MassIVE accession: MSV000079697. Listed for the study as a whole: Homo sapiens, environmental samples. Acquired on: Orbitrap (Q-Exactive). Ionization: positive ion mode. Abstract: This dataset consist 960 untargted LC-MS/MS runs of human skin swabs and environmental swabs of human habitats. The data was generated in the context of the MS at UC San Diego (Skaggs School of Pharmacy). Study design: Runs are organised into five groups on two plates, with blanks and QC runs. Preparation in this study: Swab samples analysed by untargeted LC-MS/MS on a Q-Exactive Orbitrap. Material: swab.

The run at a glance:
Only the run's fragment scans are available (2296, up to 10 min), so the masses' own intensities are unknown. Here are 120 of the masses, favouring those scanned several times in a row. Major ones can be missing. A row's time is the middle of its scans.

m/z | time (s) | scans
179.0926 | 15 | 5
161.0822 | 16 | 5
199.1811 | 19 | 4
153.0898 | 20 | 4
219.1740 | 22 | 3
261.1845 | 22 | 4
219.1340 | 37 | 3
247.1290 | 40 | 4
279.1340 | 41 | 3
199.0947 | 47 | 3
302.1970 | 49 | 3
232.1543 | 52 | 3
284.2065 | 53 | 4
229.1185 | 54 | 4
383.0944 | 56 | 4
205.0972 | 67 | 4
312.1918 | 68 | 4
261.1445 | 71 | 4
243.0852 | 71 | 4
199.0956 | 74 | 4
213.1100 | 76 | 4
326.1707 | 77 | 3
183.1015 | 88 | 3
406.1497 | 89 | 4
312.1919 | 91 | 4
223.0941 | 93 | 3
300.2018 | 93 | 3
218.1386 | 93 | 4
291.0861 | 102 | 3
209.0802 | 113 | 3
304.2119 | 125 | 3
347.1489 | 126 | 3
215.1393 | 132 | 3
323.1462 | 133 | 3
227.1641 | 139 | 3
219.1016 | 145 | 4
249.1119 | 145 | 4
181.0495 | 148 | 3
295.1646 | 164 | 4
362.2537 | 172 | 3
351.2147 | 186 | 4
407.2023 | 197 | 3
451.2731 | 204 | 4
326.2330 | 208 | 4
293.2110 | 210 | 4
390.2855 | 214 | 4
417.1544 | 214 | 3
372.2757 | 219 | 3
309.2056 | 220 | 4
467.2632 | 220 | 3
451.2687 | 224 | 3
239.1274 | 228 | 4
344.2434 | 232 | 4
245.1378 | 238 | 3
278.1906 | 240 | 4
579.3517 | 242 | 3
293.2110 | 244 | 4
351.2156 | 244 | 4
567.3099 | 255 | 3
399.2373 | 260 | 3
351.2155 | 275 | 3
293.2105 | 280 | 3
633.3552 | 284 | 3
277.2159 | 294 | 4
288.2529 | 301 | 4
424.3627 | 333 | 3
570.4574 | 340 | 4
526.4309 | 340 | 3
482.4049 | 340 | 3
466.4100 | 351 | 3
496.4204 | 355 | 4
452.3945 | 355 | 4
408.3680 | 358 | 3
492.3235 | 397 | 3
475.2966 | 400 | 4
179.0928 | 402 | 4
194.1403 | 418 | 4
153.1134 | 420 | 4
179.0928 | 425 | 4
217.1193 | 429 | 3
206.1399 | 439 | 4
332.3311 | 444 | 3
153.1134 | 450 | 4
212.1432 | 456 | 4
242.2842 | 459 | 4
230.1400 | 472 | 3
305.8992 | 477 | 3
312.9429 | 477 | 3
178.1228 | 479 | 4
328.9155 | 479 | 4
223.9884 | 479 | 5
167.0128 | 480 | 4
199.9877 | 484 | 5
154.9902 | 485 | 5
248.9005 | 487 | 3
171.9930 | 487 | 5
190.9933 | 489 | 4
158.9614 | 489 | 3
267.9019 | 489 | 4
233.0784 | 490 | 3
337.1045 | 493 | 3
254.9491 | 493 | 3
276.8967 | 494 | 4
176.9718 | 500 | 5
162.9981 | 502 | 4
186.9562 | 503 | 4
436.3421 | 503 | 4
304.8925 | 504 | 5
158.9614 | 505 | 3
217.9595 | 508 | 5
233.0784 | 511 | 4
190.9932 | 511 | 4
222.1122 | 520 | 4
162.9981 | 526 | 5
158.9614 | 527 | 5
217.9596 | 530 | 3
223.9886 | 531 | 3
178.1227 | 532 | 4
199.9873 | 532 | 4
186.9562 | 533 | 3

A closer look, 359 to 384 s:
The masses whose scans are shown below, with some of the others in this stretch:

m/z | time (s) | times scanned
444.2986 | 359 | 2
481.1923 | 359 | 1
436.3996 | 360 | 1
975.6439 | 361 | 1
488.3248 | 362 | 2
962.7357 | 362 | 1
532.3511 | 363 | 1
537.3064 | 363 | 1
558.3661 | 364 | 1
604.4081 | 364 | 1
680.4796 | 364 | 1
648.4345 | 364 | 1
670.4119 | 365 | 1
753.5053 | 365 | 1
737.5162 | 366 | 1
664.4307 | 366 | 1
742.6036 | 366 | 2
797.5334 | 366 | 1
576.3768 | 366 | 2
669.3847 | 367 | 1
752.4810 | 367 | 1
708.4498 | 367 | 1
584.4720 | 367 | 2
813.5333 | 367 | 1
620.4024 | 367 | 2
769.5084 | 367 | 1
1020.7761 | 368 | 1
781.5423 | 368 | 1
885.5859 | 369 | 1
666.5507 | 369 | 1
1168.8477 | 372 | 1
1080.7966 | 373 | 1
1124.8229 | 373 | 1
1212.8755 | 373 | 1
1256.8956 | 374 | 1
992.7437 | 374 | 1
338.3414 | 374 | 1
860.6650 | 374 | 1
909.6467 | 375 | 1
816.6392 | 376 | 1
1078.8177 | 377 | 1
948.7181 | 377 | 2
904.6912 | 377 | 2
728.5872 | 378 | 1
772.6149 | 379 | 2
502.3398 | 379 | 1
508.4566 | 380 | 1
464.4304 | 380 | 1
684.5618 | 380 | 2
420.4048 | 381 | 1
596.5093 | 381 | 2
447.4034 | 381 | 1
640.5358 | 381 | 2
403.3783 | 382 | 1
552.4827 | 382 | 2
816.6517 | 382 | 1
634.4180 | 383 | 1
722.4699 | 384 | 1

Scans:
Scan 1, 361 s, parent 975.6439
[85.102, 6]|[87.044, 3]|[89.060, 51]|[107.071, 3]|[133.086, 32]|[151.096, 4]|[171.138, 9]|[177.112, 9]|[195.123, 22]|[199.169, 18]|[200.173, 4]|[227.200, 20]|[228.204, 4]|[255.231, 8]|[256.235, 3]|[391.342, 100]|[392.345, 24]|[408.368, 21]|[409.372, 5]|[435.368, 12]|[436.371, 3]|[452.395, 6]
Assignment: Low-mass fragments fit 133.086 C6H13O3+, 89.060 C4H9O2+, 85.102 C6H13+. Often a marker: 133.086 (polyethylene glycol unit), 89.060 (polyethylene glycol unit); isomers are possible. No confident formula. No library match.

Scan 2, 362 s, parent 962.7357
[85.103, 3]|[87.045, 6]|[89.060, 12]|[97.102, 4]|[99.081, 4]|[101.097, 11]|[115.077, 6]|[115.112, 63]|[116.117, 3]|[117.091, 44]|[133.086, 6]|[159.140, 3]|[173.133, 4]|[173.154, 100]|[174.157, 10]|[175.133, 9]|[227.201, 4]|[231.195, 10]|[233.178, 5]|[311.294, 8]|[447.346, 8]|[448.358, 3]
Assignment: Tentative composition C49H104NO16+.
Fragment ions: 89.060 C4H9O2+ | 97.102 C7H13+ | 101.097 C6H13O+ | 115.112 C7H15O+ | 117.091 C6H13O2+ | 133.086 C6H13O3+ | 173.154 C10H21O2+ | 175.133 C9H19O3+ | 231.195 C13H27O3+ | 311.294 C20H39O2+ | 447.346 C28H47O4+
Ranked candidates for C49H100O16 [M+NH4]+: CCCCOCC(C)OCC(C)OCC(C)OCC(C)OCC(C)OCC(C)OCC(C)OCC(C)OCC(C)OCC(C)OCC(C)OCC(C)OCC(C)OCC(C)OCC(C)O (in silico) (13%) | none of these (87%)

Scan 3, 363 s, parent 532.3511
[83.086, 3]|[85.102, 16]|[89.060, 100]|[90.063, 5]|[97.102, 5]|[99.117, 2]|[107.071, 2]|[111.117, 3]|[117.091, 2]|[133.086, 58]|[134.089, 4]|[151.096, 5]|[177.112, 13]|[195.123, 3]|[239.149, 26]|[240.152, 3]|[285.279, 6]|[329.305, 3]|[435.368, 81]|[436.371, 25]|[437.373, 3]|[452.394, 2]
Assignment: Tentatively CCCCCCCCCCCCCCOCCOCCOCCOCCOCCOS(=O)(=O)O or a related isomer (C24H50O9S, [M+NH4]+).
Fragment ions: 85.102 C6H13+ | 89.060 C4H9O2+ | 97.102 C7H13+ | 133.086 C6H13O3+ | 151.096 C6H15O4+ | 177.112 C8H17O4+ | 239.149 C10H23O6+ | 285.279 C18H37O2+ | 435.368 C24H51O6+ (loss of H3NO3S)

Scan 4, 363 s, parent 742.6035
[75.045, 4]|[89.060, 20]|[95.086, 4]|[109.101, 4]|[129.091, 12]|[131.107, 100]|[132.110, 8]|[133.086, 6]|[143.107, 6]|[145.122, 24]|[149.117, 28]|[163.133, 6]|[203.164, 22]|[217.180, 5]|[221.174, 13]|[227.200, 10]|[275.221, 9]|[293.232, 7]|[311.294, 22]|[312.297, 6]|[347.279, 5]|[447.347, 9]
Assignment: Ion C39H84NO11+, likely [M+NH4]+ of C39H80O11; structure open. A better scan would help confirm this.
Fragment ions: 95.086 C7H11+ | 109.101 C8H13+ | 129.091 C7H13O2+ | 131.107 C7H15O2+ | 143.107 C8H15O2+ | 145.122 C8H17O2+ | 149.117 C7H17O3+ | 163.133 C8H19O3+ | 203.164 C11H23O3+ | 217.180 C12H25O3+ | 221.174 C11H25O4+ | 227.200 C14H27O2+ | 275.221 C15H31O4+ | 293.232 C15H33O5+ | 311.294 C20H39O2+ | 347.279 C19H39O5+

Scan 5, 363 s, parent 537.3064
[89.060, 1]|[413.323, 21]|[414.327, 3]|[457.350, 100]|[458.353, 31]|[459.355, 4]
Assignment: Elutes with scan 3, and together they fit one molecule, C24H50O9S, as [M+NH4]+ there and [M+Na]+ here. [M+Na]+ of C24H50O9S; probably CCCCCCCCCCCCCCOCCOCCOCCOCCOCCOS(=O)(=O)O or a near isomer.
Fragment ions: 413.323 C22H46NaO5+ (loss of C2H4O4S) | 457.350 C24H50NaO6+ (loss of SO3)

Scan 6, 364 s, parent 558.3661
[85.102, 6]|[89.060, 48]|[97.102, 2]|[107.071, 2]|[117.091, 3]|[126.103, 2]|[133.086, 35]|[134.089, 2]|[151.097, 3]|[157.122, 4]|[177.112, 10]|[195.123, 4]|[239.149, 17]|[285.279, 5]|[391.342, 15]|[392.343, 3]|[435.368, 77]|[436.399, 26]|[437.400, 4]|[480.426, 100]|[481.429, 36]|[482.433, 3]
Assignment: Composition C26H56NO9S+; not identified further. This ion alone may not settle the call.
Fragment ions: 85.102 C6H13+ | 89.060 C4H9O2+ | 133.086 C6H13O3+ | 177.112 C8H17O4+ | 195.123 C8H19O5+ | 239.149 C10H23O6+ | 285.279 C18H37O2+ | 391.342 C22H47O5+ (loss of C4H9NO4S) | 435.368 C24H51O6+ (loss of C2H5NO3S)

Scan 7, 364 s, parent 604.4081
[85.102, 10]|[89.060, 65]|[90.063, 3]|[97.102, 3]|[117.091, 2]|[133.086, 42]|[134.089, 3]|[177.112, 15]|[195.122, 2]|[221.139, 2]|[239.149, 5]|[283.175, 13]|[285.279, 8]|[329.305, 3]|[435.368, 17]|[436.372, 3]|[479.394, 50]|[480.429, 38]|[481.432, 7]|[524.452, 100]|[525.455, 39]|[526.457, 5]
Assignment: Tentative composition C28H62NO10S+. The call may need more than this one scan.
Fragment ions: 85.102 C6H13+ | 89.060 C4H9O2+ | 133.086 C6H13O3+ | 177.112 C8H17O4+ | 239.149 C10H23O6+ | 283.175 C12H27O7+ | 285.279 C18H37O2+ | 435.368 C24H51O6+ (loss of C4H11NO4S) | 479.394 C26H55O7+ (loss of C2H7NO3S)
Ranked candidates for C28H58O10S [M+NH4]+: CCCCCCCCCCCCCCCCOCCOCCOCCOCCOCCOCCOS(=O)(=O)O (36%) | none of these (64%)

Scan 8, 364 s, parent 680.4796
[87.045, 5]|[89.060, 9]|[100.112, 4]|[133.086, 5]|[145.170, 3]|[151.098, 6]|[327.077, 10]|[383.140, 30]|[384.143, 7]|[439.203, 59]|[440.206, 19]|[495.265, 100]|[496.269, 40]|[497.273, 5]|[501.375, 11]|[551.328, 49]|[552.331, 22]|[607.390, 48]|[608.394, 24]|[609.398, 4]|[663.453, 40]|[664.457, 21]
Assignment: Likely Tris(2,4-di-tert-butylphenyl)phosphate, CC(C)(C)c1ccc(OP(=O)(Oc2ccc(C(C)(C)C)cc2C(C)(C)C)Oc2ccc(C(C)(C)C)cc2C(C)(C)C)c(C(C)(C)C)c1 (C42H63O4P, [M+NH4]+).
Fragment ions: 327.077 C18H16O4P+ | 383.140 C22H24O4P+ | 439.203 C26H32O4P+ | 495.265 C30H40O4P+ (loss of C12H27N) | 551.328 C34H48O4P+ (loss of C8H19N) | 607.390 C38H56O4P+ (loss of C4H11N) | 663.453 C42H64O4P+ (loss of NH3)
Ranked candidates for C42H63O4P [M+NH4]+: Tris(2,4-di-tert-butylphenyl)phosphate, CC(C)(C)c1ccc(OP(=O)(Oc2ccc(C(C)(C)C)cc2C(C)(C)C)Oc2ccc(C(C)(C)C)cc2C(C)(C)C)c(C(C)(C)C)c1 (84%) | none of these (16%)

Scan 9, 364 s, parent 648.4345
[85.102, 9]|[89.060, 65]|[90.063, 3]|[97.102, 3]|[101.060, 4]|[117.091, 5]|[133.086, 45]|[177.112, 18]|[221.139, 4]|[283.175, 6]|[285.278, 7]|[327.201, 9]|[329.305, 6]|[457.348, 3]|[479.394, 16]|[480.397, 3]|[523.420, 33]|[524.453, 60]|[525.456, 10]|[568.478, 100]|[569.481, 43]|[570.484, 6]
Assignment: Mass differences fit SO3 to 568.478. Low-mass fragments fit 133.086 C6H13O3+, 89.060 C4H9O2+, 85.102 C6H13+. Often a marker: 133.086 (polyethylene glycol unit), 89.060 (polyethylene glycol unit); isomers are possible. No confident formula. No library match.

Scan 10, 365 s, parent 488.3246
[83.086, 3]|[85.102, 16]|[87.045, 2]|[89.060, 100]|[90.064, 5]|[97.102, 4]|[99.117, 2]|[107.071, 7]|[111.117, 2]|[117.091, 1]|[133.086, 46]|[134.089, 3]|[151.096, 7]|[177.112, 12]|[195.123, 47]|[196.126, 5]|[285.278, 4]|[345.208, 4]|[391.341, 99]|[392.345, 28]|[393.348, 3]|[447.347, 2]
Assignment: [M+NH4]+ of C22H46O8S; probably CCCCCCCCCCCCCCOCCOCCOCCOCCOS(=O)(=O)O or a near isomer.
Fragment ions: 85.102 C6H13+ | 89.060 C4H9O2+ | 107.071 C4H11O3+ | 133.086 C6H13O3+ | 151.096 C6H15O4+ | 177.112 C8H17O4+ | 195.123 C8H19O5+ | 285.278 C18H37O2+ | 391.341 C22H47O5+ (loss of H3NO3S)

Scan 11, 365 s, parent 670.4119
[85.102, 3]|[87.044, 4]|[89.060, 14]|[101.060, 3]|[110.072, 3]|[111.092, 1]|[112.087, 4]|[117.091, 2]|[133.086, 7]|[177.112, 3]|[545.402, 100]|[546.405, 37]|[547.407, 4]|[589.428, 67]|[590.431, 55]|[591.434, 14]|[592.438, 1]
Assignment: Low-mass fragments fit 133.086 C6H13O3+, 89.060 C4H9O2+. No confident formula. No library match.

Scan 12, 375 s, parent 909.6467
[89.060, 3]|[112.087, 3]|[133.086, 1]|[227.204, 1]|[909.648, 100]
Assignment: Tentative composition C46H94NaO15+. This ion alone may not settle the call.

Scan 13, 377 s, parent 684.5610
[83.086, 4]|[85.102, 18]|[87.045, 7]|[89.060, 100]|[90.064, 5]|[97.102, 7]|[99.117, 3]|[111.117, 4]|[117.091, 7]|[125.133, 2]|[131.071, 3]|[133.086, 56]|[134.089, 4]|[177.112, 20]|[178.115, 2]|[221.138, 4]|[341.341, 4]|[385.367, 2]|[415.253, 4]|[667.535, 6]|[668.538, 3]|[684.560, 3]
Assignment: Tentatively CCCCCCCCCCCCCCCCCCOCCOCCOCCOCCOCCOCCOCCOCCOCCO or a related isomer (C36H74O10, [M+NH4]+).
Fragment ions: 83.086 C6H11+ | 85.102 C6H13+ | 87.045 C4H7O2+ | 97.102 C7H13+ | 111.117 C8H15+ | 117.091 C6H13O2+ | 341.341 C22H45O2+ | 667.535 C36H75O10+ (loss of NH3) | 684.560 precursor

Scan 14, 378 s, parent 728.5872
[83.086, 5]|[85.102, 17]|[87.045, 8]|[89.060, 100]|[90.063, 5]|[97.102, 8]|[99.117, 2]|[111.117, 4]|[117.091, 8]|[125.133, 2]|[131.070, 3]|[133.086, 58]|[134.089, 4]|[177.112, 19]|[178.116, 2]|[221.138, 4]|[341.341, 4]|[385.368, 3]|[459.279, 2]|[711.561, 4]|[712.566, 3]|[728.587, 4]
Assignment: Tentatively CCCCCCCCCCCCCCCCCCOCCOCCOCCOCCOCCOCCOCCOCCOCCOCCO or a related isomer (C38H78O11, [M+NH4]+).
Fragment ions: 83.086 C6H11+ | 85.102 C6H13+ | 87.045 C4H7O2+ | 97.102 C7H13+ | 111.117 C8H15+ | 117.091 C6H13O2+ | 341.341 C22H45O2+ | 711.561 C38H79O11+ (loss of NH3) | 728.587 precursor

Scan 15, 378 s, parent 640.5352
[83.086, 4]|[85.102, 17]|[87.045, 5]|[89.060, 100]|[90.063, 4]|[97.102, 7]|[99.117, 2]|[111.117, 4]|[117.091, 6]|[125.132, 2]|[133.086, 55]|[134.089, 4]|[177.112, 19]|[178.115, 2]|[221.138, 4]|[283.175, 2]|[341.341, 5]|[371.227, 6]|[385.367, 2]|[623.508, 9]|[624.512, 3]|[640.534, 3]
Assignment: Tentatively CCCCCCCCCCCCCCCCCCOCCOCCOCCOCCOCCOCCOCCOCCO or a related isomer (C34H70O9, [M+NH4]+). Class: Organooxygen compounds.
Fragment ions: 83.086 C6H11+ | 85.102 C6H13+ | 87.045 C4H7O2+ | 97.102 C7H13+ | 117.091 C6H13O2+ | 341.341 C22H45O2+ | 371.227 C16H35O9+ | 623.508 C34H71O9+ (loss of NH3) | 640.534 precursor

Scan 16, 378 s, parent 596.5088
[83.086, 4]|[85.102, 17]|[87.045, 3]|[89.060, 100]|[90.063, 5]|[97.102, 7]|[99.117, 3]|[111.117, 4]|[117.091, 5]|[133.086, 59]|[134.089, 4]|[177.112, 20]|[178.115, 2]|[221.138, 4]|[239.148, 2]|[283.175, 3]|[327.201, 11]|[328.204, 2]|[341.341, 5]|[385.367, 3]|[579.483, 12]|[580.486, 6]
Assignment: Tentatively CCCCCCCCCCCCCCCCCCOCCOCCOCCOCCOCCOCCOCCO or a related isomer (C32H66O8, [M+NH4]+).
Fragment ions: 85.102 C6H13+ | 97.102 C7H13+ | 111.117 C8H15+ | 117.091 C6H13O2+ | 327.201 C14H31O8+ | 579.483 C32H67O8+ (loss of NH3)

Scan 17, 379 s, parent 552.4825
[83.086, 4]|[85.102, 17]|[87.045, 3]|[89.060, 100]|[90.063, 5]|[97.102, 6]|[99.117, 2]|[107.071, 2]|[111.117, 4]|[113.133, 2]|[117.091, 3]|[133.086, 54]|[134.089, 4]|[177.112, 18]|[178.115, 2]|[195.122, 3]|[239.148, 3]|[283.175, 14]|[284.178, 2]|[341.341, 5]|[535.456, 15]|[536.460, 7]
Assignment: [M+NH4]+ of C30H62O7; probably CCCCCCCCCCCCCCCCCCOCCOCCOCCOCCOCCOCCO or a near isomer.
Fragment ions: 83.086 C6H11+ | 85.102 C6H13+ | 97.102 C7H13+ | 283.175 C12H27O7+ | 535.456 C30H63O7+ (loss of NH3)

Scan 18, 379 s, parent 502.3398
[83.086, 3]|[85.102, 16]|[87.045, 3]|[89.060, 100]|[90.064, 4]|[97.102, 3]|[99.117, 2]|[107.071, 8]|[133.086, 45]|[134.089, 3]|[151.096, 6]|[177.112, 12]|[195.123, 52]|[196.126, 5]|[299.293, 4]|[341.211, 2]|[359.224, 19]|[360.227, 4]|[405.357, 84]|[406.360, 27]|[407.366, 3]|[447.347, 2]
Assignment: Tentatively CCCCCCCCCCCCCCCOCCOCCOCCOCCOS(=O)(=O)O or a related isomer (C23H48O8S, [M+NH4]+). Class: Organic sulfuric acids and derivatives.
Fragment ions: 85.102 C6H13+ | 89.060 C4H9O2+ | 107.071 C4H11O3+ | 133.086 C6H13O3+ | 151.096 C6H15O4+ | 177.112 C8H17O4+ | 195.123 C8H19O5+ | 405.357 C23H49O5+ (loss of H3NO3S)

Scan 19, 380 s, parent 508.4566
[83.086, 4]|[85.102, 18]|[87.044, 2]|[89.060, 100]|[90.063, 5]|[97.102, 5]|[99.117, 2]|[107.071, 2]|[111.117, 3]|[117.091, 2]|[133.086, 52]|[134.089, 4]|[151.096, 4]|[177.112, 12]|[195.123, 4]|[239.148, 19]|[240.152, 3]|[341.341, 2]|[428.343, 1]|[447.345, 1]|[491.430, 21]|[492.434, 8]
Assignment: Tentatively 2-[2-[2-[2-(2-octadecoxyethoxy)ethoxy]ethoxy]ethoxy]ethanol, CCCCCCCCCCCCCCCCCCOCCOCCOCCOCCOCCO or a related isomer (C28H58O6, [M+NH4]+). Class: Organooxygen compounds.
Fragment ions: 85.102 C6H13+ | 97.102 C7H13+ | 151.096 C6H15O4+ | 239.148 C10H23O6+ | 491.430 C28H59O6+ (loss of NH3)

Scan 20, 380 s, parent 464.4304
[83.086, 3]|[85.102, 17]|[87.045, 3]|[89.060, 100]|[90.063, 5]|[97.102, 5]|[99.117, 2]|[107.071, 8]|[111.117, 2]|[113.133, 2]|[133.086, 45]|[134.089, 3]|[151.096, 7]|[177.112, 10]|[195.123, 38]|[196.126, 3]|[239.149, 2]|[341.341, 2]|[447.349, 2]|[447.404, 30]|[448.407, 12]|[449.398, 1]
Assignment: Tentatively 2-[2-[2-(2-octadecoxyethoxy)ethoxy]ethoxy]ethanol, CCCCCCCCCCCCCCCCCCOCCOCCOCCOCCO or a related isomer (C26H54O5, [M+NH4]+).
Fragment ions: 85.102 C6H13+ | 97.102 C7H13+ | 107.071 C4H11O3+ | 151.096 C6H15O4+ | 195.123 C8H19O5+ | 447.404 C26H55O5+ (loss of NH3)

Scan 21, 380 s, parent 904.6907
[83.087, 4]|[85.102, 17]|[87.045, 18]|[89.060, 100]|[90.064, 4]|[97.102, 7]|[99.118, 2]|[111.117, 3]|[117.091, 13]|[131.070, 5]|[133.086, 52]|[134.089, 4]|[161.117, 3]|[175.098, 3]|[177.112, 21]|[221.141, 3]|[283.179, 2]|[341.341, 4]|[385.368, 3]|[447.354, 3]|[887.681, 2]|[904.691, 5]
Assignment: Ion C46H98NO15+, likely [M+NH4]+ of C46H94O15; structure open. Class: Organooxygen compounds.
Fragment ions: 85.102 C6H13+ | 87.045 C4H7O2+ | 89.060 C4H9O2+ | 97.102 C7H13+ | 117.091 C6H13O2+ | 131.070 C6H11O3+ | 133.086 C6H13O3+ | 177.112 C8H17O4+ | 341.341 C22H45O2+ | 904.691 precursor
Ranked candidates for C46H94O15 [M+NH4]+: CCCCCCCCCCCCCCCCCCOCCOCCOCCOCCOCCOCCOCCOCCOCCOCCOCCOCCOCCOCCO (48%) | none of these (52%)

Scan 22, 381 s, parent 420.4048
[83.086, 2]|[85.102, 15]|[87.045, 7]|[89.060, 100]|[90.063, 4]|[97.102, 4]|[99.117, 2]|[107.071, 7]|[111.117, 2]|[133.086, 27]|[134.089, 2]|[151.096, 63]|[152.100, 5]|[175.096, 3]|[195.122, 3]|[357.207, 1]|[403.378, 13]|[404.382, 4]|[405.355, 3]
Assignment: Ion C24H54NO4+, likely [M+NH4]+ of C24H50O4; structure open.
Fragment ions: 85.102 C6H13+ | 87.045 C4H7O2+ | 107.071 C4H11O3+ | 151.096 C6H15O4+ | 403.378 C24H51O4+ (loss of NH3)
Ranked candidates for C24H50O4 [M+NH4]+: 2-[2-(2-octadecoxyethoxy)ethoxy]ethanol, CCCCCCCCCCCCCCCCCCOCCOCCOCCO (46%) | CC(C)CCCCCCCCCCCCCCCOCCOCCOCCO (in silico) (6%) | none of these (48%)

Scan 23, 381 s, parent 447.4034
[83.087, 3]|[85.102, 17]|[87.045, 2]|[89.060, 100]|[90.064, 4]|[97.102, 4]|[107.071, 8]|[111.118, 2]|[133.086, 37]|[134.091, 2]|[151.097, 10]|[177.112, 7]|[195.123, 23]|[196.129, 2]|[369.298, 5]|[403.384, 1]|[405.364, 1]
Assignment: Appears at about the same time as scan 20, and together they fit one molecule, C26H54O5, as [M+NH4]+ there and [M+H]+ here. That would make the ion C26H55O5+.
Fragment ions: 85.102 C6H13+ | 97.102 C7H13+ | 107.071 C4H11O3+ | 151.097 C6H15O4+ | 195.123 C8H19O5+
Ranked candidates for C26H54O5 [M+H]+: 2-[2-[2-(2-octadecoxyethoxy)ethoxy]ethoxy]ethanol, CCCCCCCCCCCCCCCCCCOCCOCCOCCOCCO (49%) | none of these (51%)

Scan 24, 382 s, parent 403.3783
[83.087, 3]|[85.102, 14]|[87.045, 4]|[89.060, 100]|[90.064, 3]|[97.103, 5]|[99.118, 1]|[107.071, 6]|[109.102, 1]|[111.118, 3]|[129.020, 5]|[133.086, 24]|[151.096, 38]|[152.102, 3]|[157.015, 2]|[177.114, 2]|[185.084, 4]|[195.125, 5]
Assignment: Appears at about the same time as scan 22, and together they fit one molecule, C24H50O4, as [M+NH4]+ there and [M+H]+ here. Tentatively 2-[2-(2-octadecoxyethoxy)ethoxy]ethanol, CCCCCCCCCCCCCCCCCCOCCOCCOCCO or a related isomer (C24H50O4, [M+H]+).
Fragment ions: 85.102 C6H13+ | 107.071 C4H11O3+ | 151.096 C6H15O4+

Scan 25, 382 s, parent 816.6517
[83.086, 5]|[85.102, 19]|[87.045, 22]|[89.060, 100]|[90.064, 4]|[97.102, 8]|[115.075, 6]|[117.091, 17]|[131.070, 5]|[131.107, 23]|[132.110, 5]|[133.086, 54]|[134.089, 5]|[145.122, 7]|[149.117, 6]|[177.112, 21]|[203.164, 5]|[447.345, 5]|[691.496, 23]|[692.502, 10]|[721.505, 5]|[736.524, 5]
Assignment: Low-mass fragments fit 149.117 C7H17O3+, 133.086 C6H13O3+, 131.107 C7H15O2+, 131.070 C6H11O3+, 117.091 C6H13O2+, 115.075 C6H11O2+, 97.102 C7H13+, 89.060 C4H9O2+, 87.045 C4H7O2+, 85.102 C6H13+, 83.086 C6H11+. Often a marker: 133.086 (polyethylene glycol unit), 89.060 (polyethylene glycol unit); isomers are possible. No confident formula. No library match.

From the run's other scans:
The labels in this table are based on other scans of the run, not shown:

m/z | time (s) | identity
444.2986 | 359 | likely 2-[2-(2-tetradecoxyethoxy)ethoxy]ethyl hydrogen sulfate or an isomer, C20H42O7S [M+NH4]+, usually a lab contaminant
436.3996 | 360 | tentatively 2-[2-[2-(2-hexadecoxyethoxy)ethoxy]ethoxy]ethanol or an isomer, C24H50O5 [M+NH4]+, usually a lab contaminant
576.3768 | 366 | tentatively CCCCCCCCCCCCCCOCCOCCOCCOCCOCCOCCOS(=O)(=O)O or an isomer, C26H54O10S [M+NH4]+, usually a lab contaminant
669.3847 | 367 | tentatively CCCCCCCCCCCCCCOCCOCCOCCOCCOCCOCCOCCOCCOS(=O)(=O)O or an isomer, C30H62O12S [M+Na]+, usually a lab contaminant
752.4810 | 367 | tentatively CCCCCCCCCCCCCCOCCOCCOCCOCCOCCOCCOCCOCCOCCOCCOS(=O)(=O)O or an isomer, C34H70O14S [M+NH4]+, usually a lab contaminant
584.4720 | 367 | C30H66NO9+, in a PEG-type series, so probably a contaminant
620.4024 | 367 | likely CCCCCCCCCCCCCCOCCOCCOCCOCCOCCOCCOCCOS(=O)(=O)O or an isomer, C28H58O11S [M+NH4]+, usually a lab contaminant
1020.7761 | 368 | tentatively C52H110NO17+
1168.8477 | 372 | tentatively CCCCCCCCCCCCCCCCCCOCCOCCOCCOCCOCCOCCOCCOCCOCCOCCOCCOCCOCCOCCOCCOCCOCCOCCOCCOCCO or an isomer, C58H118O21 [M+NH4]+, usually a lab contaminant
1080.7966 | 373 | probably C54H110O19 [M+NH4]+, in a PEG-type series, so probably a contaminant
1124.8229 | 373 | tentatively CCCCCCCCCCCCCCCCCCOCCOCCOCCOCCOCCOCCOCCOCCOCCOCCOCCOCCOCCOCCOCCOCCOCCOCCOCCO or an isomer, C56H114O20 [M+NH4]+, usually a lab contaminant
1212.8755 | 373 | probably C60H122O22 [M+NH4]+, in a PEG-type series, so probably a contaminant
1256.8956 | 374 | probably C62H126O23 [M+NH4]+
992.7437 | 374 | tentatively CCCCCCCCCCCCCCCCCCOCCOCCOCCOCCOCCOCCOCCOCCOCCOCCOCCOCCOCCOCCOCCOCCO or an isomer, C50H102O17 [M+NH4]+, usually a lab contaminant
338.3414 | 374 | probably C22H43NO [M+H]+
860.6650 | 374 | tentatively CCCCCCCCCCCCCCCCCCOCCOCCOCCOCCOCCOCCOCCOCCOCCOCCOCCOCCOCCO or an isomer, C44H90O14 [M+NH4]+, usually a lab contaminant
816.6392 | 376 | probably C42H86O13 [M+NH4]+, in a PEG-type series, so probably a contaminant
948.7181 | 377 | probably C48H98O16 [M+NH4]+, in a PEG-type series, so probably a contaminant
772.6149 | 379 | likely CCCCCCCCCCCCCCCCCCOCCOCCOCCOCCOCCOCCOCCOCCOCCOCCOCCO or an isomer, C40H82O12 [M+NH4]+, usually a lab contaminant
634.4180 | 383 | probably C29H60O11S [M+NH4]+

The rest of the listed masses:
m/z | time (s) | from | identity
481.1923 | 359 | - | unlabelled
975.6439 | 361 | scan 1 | unlabelled
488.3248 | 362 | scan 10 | likely CCCCCCCCCCCCCCOCCOCCOCCOCCOS(=O)(=O)O or an isomer, C22H46O8S [M+NH4]+, usually a lab contaminant
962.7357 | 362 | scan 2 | tentatively C49H104NO16+
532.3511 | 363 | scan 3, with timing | probably [M+NH4]+ of the molecule that gives 537.3064 (likely CCCCCCCCCCCCCCOCCOCCOCCOCCOCCOS(=O)(=O)O or an isomer), usually a lab contaminant
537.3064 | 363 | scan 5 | likely CCCCCCCCCCCCCCOCCOCCOCCOCCOCCOS(=O)(=O)O or an isomer, C24H50O9S [M+Na]+, usually a lab contaminant
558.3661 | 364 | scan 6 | probably C26H56NO9S+
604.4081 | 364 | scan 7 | tentatively C28H62NO10S+
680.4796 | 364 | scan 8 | likely Tris(2,4-di-tert-butylphenyl)phosphate, C42H63O4P [M+NH4]+, usually a lab contaminant
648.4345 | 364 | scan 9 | unlabelled
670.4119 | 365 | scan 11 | unlabelled
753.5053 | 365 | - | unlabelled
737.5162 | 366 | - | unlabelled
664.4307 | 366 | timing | probably [M+NH4]+ of the molecule that gives 669.3847 (C30H62O12S), usually a lab contaminant
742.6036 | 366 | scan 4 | probably C39H80O11 [M+NH4]+
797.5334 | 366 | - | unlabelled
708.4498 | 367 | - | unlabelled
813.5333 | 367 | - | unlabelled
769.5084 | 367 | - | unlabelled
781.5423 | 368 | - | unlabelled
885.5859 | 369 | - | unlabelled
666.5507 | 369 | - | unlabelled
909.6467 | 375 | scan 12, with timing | probably [M+Na]+ of the molecule that gives 904.6912 (C46H94O15), in a PEG-type series, so probably a contaminant
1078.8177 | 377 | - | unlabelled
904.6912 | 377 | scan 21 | probably C46H94O15 [M+NH4]+, in a PEG-type series, so probably a contaminant
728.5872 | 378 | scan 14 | tentatively CCCCCCCCCCCCCCCCCCOCCOCCOCCOCCOCCOCCOCCOCCOCCOCCO or an isomer, C38H78O11 [M+NH4]+, usually a lab contaminant
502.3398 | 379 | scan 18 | tentatively CCCCCCCCCCCCCCCOCCOCCOCCOCCOS(=O)(=O)O or an isomer, C23H48O8S [M+NH4]+, usually a lab contaminant
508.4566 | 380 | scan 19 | tentatively 2-[2-[2-[2-(2-octadecoxyethoxy)ethoxy]ethoxy]ethoxy]ethanol or an isomer, C28H58O6 [M+NH4]+, usually a lab contaminant
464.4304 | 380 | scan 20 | tentatively 2-[2-[2-(2-octadecoxyethoxy)ethoxy]ethoxy]ethanol or an isomer, C26H54O5 [M+NH4]+, usually a lab contaminant
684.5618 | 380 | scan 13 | tentatively CCCCCCCCCCCCCCCCCCOCCOCCOCCOCCOCCOCCOCCOCCOCCO or an isomer, C36H74O10 [M+NH4]+, usually a lab contaminant
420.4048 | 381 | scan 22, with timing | probably [M+NH4]+ of the molecule that gives 403.3783 (tentatively 2-[2-(2-octadecoxyethoxy)ethoxy]ethanol or an isomer), usually a lab contaminant
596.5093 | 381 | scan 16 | tentatively CCCCCCCCCCCCCCCCCCOCCOCCOCCOCCOCCOCCOCCO or an isomer, C32H66O8 [M+NH4]+, usually a lab contaminant
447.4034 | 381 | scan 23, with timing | probably [M+H]+ of the molecule that gives 464.4304 (C26H54O5), usually a lab contaminant
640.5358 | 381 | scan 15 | tentatively CCCCCCCCCCCCCCCCCCOCCOCCOCCOCCOCCOCCOCCOCCO or an isomer, C34H70O9 [M+NH4]+, usually a lab contaminant
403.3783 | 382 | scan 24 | tentatively 2-[2-(2-octadecoxyethoxy)ethoxy]ethanol or an isomer, C24H50O4 [M+H]+, usually a lab contaminant
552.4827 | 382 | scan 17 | likely CCCCCCCCCCCCCCCCCCOCCOCCOCCOCCOCCOCCO or an isomer, C30H62O7 [M+NH4]+, usually a lab contaminant
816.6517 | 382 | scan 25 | unlabelled
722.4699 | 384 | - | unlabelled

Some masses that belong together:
- At 363 s, 2 masses probably come from one molecule, likely CCCCCCCCCCCCCCOCCOCCOCCOCCOCCOS(=O)(=O)O or an isomer (C24H50O9S), usually a lab contaminant: 537.3064 [M+Na]+ and 532.3511 [M+NH4]+.
- At 367 s, 2 masses probably come from one molecule, tentatively CCCCCCCCCCCCCCOCCOCCOCCOCCOCCOCCOCCOCCOS(=O)(=O)O or an isomer (C30H62O12S), usually a lab contaminant: 669.3847 [M+Na]+ and 664.4307 [M+NH4]+.
- At 377 s, 2 masses probably come from one molecule, C46H94O15, in a PEG-type series, so probably a contaminant: 904.6912 [M+NH4]+ and 909.6467 [M+Na]+.
- At 380 s, 2 masses probably come from one molecule, tentatively 2-[2-[2-(2-octadecoxyethoxy)ethoxy]ethoxy]ethanol or an isomer (C26H54O5), usually a lab contaminant: 464.4304 [M+NH4]+ and 447.4034 [M+H]+.
- At 382 s, 2 masses probably come from one molecule, tentatively 2-[2-(2-octadecoxyethoxy)ethoxy]ethanol or an isomer (C24H50O4), usually a lab contaminant: 403.3783 [M+H]+ and 420.4048 [M+NH4]+.